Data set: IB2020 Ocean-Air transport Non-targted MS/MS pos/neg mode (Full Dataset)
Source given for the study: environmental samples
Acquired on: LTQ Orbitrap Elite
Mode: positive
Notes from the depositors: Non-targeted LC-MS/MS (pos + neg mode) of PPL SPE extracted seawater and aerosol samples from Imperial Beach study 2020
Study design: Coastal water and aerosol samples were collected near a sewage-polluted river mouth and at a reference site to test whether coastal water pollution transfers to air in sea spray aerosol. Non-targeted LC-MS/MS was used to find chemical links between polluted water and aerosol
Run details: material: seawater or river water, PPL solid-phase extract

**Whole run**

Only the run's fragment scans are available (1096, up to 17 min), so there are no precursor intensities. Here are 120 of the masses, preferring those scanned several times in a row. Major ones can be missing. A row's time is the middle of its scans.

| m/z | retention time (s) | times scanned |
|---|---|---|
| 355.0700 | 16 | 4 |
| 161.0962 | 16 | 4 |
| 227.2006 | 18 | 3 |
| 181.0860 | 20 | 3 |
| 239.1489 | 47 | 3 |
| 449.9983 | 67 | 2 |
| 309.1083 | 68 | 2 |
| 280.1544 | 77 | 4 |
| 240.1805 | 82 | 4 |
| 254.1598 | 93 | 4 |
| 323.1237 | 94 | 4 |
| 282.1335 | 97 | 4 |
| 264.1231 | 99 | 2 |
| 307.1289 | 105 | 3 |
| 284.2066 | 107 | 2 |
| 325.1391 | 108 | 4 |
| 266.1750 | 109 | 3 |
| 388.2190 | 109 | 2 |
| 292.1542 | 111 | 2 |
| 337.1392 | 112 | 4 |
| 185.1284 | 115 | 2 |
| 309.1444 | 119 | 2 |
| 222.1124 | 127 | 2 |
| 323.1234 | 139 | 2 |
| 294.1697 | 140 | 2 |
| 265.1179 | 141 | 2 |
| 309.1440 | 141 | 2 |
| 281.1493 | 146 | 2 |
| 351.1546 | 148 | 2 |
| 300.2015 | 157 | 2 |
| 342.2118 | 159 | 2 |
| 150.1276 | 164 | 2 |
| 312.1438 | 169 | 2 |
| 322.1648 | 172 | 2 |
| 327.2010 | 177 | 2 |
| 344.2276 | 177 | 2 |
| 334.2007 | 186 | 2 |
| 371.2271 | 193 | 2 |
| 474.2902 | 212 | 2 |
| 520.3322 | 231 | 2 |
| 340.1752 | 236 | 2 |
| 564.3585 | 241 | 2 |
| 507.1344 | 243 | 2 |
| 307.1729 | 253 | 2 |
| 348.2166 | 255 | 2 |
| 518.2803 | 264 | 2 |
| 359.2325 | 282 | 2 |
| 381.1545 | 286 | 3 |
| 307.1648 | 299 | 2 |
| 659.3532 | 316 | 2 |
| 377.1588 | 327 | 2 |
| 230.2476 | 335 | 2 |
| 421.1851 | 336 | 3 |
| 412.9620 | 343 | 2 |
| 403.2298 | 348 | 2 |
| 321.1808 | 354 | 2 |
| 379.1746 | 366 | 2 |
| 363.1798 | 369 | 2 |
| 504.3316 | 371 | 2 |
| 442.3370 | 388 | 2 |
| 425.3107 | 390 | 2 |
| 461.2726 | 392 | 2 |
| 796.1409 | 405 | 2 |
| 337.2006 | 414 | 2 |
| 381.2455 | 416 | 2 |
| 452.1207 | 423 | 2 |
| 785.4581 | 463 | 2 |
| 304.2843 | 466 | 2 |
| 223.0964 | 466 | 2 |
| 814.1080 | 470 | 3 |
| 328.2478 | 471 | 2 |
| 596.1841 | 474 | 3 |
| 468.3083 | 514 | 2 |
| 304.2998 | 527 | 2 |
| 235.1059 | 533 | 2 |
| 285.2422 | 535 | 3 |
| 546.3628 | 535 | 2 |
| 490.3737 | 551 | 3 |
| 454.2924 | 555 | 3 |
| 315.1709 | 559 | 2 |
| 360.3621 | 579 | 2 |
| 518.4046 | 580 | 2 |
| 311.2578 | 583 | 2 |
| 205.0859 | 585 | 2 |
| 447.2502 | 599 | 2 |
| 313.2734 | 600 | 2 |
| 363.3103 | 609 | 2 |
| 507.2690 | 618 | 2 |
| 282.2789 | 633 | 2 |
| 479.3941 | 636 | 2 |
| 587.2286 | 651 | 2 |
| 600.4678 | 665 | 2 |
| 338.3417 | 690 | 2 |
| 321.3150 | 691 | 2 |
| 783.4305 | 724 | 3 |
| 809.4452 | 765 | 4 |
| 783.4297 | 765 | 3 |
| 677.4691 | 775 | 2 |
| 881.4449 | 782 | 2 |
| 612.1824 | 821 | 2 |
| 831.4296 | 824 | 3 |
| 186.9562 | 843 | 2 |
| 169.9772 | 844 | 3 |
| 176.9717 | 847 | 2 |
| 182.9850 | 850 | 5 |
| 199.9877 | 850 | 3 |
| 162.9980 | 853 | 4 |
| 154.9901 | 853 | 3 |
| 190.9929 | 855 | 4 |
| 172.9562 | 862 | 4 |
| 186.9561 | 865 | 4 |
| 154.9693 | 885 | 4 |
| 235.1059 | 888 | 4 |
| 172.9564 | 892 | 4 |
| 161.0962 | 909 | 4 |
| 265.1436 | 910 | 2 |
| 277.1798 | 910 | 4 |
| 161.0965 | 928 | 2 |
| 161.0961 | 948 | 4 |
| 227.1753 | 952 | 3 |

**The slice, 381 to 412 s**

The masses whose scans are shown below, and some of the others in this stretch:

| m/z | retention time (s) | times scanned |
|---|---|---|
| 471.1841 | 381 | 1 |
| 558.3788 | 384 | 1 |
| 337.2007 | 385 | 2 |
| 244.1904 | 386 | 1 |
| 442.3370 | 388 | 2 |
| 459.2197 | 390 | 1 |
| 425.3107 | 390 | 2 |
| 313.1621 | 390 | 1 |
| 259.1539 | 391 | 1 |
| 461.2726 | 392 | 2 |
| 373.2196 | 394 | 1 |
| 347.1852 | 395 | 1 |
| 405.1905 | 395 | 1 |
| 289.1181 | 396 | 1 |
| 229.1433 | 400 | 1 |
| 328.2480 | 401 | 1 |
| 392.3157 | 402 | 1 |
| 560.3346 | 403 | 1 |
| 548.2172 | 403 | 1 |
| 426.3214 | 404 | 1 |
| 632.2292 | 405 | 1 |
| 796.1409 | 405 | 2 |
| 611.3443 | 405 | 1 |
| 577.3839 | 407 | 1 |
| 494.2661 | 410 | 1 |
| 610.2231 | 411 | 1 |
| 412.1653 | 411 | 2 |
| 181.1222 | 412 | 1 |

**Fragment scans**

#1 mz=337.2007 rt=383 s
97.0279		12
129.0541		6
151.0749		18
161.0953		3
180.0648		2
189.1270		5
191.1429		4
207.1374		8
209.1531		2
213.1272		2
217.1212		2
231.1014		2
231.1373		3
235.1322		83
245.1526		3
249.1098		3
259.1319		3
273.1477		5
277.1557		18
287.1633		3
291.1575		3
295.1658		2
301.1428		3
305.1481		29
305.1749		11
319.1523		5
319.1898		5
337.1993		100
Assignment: Ion C19H29O5+, likely [M+H]+ of C19H28O5; structure open.
Peak formulas, by exact mass: m/z 337.1993 precursor; m/z 319.1898 C19H27O4+ loss of H2O; m/z 273.1477 C17H21O3+; m/z 235.1322 C14H19O3+; m/z 207.1374 C13H19O2+; m/z 191.1429 C13H19O+; m/z 189.1270 C13H17O+; m/z 151.0749 C9H11O2+; m/z 129.0541 C6H9O3+; m/z 97.0279 C5H5O2+

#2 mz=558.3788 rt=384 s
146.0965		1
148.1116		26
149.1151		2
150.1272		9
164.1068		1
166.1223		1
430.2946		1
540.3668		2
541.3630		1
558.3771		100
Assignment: Best ion formula, uncertain: C33H52NO6+. Another ion of the same compound would help confirm this.
Peak formulas, by exact mass: m/z 558.3771 precursor; m/z 540.3668 C33H50NO5+ loss of H2O; m/z 150.1272 C10H16N+; m/z 148.1116 C10H14N+

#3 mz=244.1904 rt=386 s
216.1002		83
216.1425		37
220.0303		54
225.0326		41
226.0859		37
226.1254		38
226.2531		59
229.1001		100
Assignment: Composition C13H26NO3+; not identified further. A better scan would help confirm this.

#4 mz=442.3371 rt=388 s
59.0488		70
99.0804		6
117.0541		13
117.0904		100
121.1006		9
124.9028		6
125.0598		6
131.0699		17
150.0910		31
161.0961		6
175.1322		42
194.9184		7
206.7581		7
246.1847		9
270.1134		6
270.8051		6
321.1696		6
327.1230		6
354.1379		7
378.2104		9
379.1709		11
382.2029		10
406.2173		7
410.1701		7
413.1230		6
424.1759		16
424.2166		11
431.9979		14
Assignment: Best ion formula, uncertain: C21H48NO8+. Class: Organooxygen compounds.
Peak formulas, by exact mass: m/z 175.1322 C9H19O3+; m/z 161.0961 C11H13O+; m/z 150.0910 C9H12NO+; m/z 131.0699 C6H11O3+; m/z 125.0598 C7H9O2+; m/z 121.1006 C9H13+; m/z 117.0904 C6H13O2+; m/z 117.0541 C5H9O3+; m/z 99.0804 C6H11O+; m/z 59.0488 C3H7O+

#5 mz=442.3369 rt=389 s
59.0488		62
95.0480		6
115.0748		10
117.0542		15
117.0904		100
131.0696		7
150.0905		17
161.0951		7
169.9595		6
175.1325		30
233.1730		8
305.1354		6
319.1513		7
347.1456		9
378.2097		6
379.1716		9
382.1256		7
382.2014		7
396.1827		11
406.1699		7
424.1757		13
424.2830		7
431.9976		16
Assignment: [M+NH4]+ of C21H44O8, probably PPG (7), CC(O)COC(C)COC(C)COC(C)COC(C)COC(C)COC(C)CO. Class: Organooxygen compounds.
Possible structures for C21H44O8 [M+NH4]+ (probability): PPG (7), CC(O)COC(C)COC(C)COC(C)COC(C)COC(C)COC(C)CO: 0.87; something else: 0.13
Peak formulas, by exact mass: m/z 233.1730 C12H25O4+; m/z 175.1325 C9H19O3+; m/z 161.0951 C11H13O+; m/z 150.0905 C9H12NO+; m/z 131.0696 C6H11O3+; m/z 117.0904 C6H13O2+; m/z 117.0542 C5H9O3+; m/z 115.0748 C6H11O2+; m/z 95.0480 C6H7O+; m/z 59.0488 C3H7O+

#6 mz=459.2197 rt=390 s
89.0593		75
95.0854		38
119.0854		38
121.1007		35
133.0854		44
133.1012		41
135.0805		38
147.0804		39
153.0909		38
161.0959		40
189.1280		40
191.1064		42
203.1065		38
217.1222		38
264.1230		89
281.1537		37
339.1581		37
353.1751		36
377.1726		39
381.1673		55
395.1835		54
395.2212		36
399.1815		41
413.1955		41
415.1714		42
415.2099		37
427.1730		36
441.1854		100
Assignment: Best ion formula, uncertain: C20H36NaO10+. Another ion of the same compound would help confirm this.
Peak formulas, by exact mass: m/z 217.1222 C14H17O2+; m/z 203.1065 C13H15O2+; m/z 191.1064 C12H15O2+; m/z 161.0959 C11H13O+; m/z 153.0909 C9H13O2+; m/z 147.0804 C10H11O+; m/z 135.0805 C9H11O+; m/z 133.1012 C10H13+; m/z 133.0854 C6H13O3+; m/z 121.1007 C9H13+; m/z 119.0854 C9H11+; m/z 95.0854 C7H11+; m/z 89.0593 C4H9O2+

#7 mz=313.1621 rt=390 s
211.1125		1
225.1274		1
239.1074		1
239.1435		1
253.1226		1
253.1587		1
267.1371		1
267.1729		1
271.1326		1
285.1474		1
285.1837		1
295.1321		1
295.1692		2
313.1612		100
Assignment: Best ion formula, uncertain: C14H26NaO6+. Another ion of the same compound would help confirm this.

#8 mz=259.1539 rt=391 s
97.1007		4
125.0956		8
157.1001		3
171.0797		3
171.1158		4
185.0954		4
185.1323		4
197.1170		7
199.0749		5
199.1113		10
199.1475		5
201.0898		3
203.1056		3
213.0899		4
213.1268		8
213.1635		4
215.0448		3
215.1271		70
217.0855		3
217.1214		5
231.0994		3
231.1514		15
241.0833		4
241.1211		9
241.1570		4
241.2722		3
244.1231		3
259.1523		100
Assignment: Ion C13H23O5+, likely [M+H]+ of C13H22O5; structure open. A better scan would help confirm this.
Possible structures (probability): 1,4,7-trioxacyclohexadecane-8,16-dione, O=C1CCCCCCCC(=O)OCCOCCO1 as [M+H]+: 0.44; 9-[2-(2-hydroxyethoxy)ethoxy]-9-oxononanoic acid, O=C(O)CCCCCCCC(=O)OCCOCCO as [M+H-H2O]+: 0.04; bis(2-hydroxyethyl) nonanedioate, O=C(CCCCCCCC(=O)OCCO)OCCO as [M+H-H2O]+: 0.03; something else: 0.49
Peak formulas, by exact mass: m/z 259.1523 precursor; m/z 215.1271 C11H19O4+ loss of C2H4O; m/z 197.1170 C11H17O3+ loss of C2H6O2; m/z 171.0797 C12H11O+; m/z 157.1001 C12H13+; m/z 125.0956 C8H13O+; m/z 97.1007 C7H13+

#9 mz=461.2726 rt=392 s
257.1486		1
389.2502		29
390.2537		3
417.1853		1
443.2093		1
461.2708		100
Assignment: Ion C21H42NaO9+, likely [M+Na]+ of C21H42O9; structure open. A better scan would help confirm this.
Possible structures for C21H42O9 [M+Na]+ (probability): CCCCCCOCCOCCOCCOCCOCCOCCOCCC(=O)O: 0.42; CC(O)COC(C)COC(C)COC(C)COC(C)COC(C)COCCC(=O)O: 0.06; something else: 0.52
Peak formulas, by exact mass: m/z 461.2708 precursor; m/z 389.2502 C18H38NaO7+ loss of C3H4O2

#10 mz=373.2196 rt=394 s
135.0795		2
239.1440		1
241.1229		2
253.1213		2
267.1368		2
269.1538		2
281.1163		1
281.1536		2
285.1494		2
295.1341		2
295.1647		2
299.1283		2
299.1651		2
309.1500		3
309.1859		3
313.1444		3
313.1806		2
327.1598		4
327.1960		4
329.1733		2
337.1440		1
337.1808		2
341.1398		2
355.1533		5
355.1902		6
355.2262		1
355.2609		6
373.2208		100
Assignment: Reads as calcium adduct ion (CaC17H37N2O2S+).

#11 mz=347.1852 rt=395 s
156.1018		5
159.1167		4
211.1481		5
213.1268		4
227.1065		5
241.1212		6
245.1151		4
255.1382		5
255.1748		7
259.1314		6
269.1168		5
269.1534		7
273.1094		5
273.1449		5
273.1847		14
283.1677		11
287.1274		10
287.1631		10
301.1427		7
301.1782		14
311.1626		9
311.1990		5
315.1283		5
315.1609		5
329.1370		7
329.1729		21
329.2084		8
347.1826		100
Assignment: Ion C20H27O5+, likely [M+H]+ of C20H26O5; structure open.
Peak formulas, by exact mass: m/z 347.1826 precursor; m/z 329.1729 C20H25O4+ loss of H2O; m/z 311.1626 C20H23O3+ loss of 2 H2O; m/z 301.1782 C19H25O3+ loss of CH2O2; m/z 301.1427 C18H21O4+ loss of C2H6O; m/z 287.1631 C18H23O3+ loss of C2H4O2; m/z 287.1274 C17H19O4+ loss of C3H8O; m/z 283.1677 C19H23O2+ loss of CH2O2 + H2O; m/z 273.1847 C18H25O2+ loss of C2H2O3; m/z 269.1534 C18H21O2+ loss of C2H6O3; m/z 269.1168 C17H17O3+; m/z 259.1314 C16H19O3+ loss of C4H8O2; m/z 241.1212 C16H17O2+; m/z 227.1065 C15H15O2+; m/z 213.1268 C15H17O+; m/z 211.1481 C16H19+; m/z 159.1167 C12H15+

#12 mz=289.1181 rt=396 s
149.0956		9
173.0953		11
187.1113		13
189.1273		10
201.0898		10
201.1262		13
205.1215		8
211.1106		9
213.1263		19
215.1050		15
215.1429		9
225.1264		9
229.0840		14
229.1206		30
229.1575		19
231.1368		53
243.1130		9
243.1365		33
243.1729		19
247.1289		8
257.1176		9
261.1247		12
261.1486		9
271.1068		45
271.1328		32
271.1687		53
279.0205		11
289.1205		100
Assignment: Composition C15H17N2O4+; not identified further. A better scan would help confirm this.

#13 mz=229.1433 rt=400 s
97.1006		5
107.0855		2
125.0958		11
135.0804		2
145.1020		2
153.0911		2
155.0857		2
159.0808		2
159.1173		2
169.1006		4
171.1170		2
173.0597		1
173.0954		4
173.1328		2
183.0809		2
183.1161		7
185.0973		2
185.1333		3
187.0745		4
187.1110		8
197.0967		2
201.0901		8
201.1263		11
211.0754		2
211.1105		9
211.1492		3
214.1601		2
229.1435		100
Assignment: Composition C12H21O4+; not identified further. A better scan would help confirm this.

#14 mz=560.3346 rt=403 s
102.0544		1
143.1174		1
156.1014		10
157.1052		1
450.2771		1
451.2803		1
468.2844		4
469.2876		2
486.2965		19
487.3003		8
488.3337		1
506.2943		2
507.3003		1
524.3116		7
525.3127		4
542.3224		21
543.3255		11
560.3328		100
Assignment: Precursor loses H2O to 542.3224, 2 H2O to 524.3116. Low-mass fragments fit 156.1014 C8H14NO2+.

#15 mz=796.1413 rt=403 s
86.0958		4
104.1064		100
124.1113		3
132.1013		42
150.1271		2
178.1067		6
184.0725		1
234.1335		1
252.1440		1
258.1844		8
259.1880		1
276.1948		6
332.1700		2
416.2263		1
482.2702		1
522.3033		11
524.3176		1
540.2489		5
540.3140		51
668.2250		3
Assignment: Low-mass fragments fit 132.1013 C6H14NO2+, 104.1064 C5H14NO+. Often a marker: 104.1064 (choline); isomers are possible.

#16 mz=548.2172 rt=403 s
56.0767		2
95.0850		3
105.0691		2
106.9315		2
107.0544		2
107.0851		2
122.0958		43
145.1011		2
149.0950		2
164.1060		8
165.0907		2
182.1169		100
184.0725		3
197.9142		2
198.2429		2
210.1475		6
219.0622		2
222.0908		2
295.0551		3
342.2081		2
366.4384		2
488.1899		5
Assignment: Low-mass fragments fit 164.1060 C10H14NO+, 122.0958 C8H12N+.

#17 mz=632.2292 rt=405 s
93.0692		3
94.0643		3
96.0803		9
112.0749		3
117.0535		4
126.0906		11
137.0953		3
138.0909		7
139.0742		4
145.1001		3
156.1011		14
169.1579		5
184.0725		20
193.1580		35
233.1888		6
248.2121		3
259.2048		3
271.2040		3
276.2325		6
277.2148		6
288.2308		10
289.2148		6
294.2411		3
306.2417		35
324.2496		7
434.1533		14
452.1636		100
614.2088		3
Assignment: Precursor loses C6H12O6 to 452.1636. Low-mass fragments fit 169.1579 C11H21O+, 156.1011 C8H14NO2+, 138.0909 C8H12NO+, 126.0906 C7H12NO+, 96.0803 C6H10N+.

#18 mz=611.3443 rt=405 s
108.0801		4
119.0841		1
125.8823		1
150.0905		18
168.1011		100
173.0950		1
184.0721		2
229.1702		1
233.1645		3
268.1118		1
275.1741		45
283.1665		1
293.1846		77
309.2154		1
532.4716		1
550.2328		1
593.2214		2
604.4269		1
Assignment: Composition C33H47N4O7+; not identified further. Class: Tetrapyrroles and derivatives. A better scan would help confirm this.
Peak formulas, by exact mass: m/z 293.1846 C16H25N2O3+; m/z 275.1741 C16H23N2O2+; m/z 168.1011 C9H14NO2+; m/z 150.0905 C9H12NO+

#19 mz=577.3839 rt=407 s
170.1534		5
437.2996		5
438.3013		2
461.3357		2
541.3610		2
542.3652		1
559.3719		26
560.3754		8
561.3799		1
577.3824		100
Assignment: Best ion formula, uncertain: C32H53N2O7+.
Peak formulas, by exact mass: m/z 577.3824 precursor; m/z 559.3719 C32H51N2O6+ loss of H2O; m/z 541.3610 C32H49N2O5+ loss of 2 H2O; m/z 461.3357 C27H45N2O4+; m/z 437.2996 C24H41N2O5+; m/z 170.1534 C10H20NO+

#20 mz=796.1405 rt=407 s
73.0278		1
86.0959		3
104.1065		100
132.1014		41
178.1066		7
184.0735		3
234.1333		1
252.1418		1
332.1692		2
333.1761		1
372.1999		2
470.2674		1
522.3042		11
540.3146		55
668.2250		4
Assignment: Low-mass fragments fit 132.1014 C6H14NO2+, 104.1065 C5H14NO+. Often a marker: 104.1065 (choline); isomers are possible.

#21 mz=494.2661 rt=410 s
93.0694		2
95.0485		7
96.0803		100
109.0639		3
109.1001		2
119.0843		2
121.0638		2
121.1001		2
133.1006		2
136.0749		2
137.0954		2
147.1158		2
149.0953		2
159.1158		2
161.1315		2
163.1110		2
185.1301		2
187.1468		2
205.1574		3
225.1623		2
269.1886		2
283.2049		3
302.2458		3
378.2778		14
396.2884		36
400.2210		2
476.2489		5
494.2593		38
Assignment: Precursor loses H3PO4 to 396.2884. Low-mass fragments fit 96.0803 C6H10N+, 95.0485 C6H7O+. Formula candidates: C26H41NO6P+ 0.44.

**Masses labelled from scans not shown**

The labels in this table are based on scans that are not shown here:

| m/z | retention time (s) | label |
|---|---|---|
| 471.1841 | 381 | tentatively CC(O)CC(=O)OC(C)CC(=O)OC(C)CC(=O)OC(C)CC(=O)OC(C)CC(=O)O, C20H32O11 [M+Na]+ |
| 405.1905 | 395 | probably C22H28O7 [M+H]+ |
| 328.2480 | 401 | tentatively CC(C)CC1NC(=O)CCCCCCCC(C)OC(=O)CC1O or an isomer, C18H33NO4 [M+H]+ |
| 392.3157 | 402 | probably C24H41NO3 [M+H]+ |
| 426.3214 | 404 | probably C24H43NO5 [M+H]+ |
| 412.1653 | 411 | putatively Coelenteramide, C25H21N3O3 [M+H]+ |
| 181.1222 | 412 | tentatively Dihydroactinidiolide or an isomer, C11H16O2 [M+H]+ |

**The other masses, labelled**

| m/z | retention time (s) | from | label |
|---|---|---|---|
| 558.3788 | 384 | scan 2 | tentatively C33H52NO6+ |
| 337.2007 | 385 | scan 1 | probably C19H28O5 [M+H]+ |
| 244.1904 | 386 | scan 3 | probably C13H26NO3+ |
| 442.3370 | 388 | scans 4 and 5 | likely PPG (7), C21H44O8 [M+NH4]+, usually a lab contaminant |
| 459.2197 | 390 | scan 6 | tentatively C20H36NaO10+ |
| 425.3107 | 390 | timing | probably [M+H]+ of the molecule that gives 442.3370 (likely PPG (7)), usually a lab contaminant |
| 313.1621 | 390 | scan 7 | tentatively C14H26NaO6+ |
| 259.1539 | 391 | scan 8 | probably C13H22O5 [M+H]+ |
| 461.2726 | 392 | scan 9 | probably C21H42O9 [M+Na]+ |
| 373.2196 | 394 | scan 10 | probably a calcium adduct ion |
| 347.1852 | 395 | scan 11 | probably C20H26O5 [M+H]+ |
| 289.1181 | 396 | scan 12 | probably C15H17N2O4+ |
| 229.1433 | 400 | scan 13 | probably C12H21O4+ |
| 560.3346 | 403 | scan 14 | unassigned |
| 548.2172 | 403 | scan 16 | unassigned |
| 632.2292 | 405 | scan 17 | unassigned |
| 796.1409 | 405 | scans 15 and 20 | unassigned |
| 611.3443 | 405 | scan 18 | probably C33H47N4O7+ |
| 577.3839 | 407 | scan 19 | tentatively C32H53N2O7+ |
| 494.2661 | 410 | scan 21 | unassigned |
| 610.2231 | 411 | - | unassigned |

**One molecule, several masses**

- At 388 s, 2 masses probably come from one molecule, likely PPG (7) (C21H44O8), usually a lab contaminant: 442.3370 [M+NH4]+ and 425.3107 [M+H]+.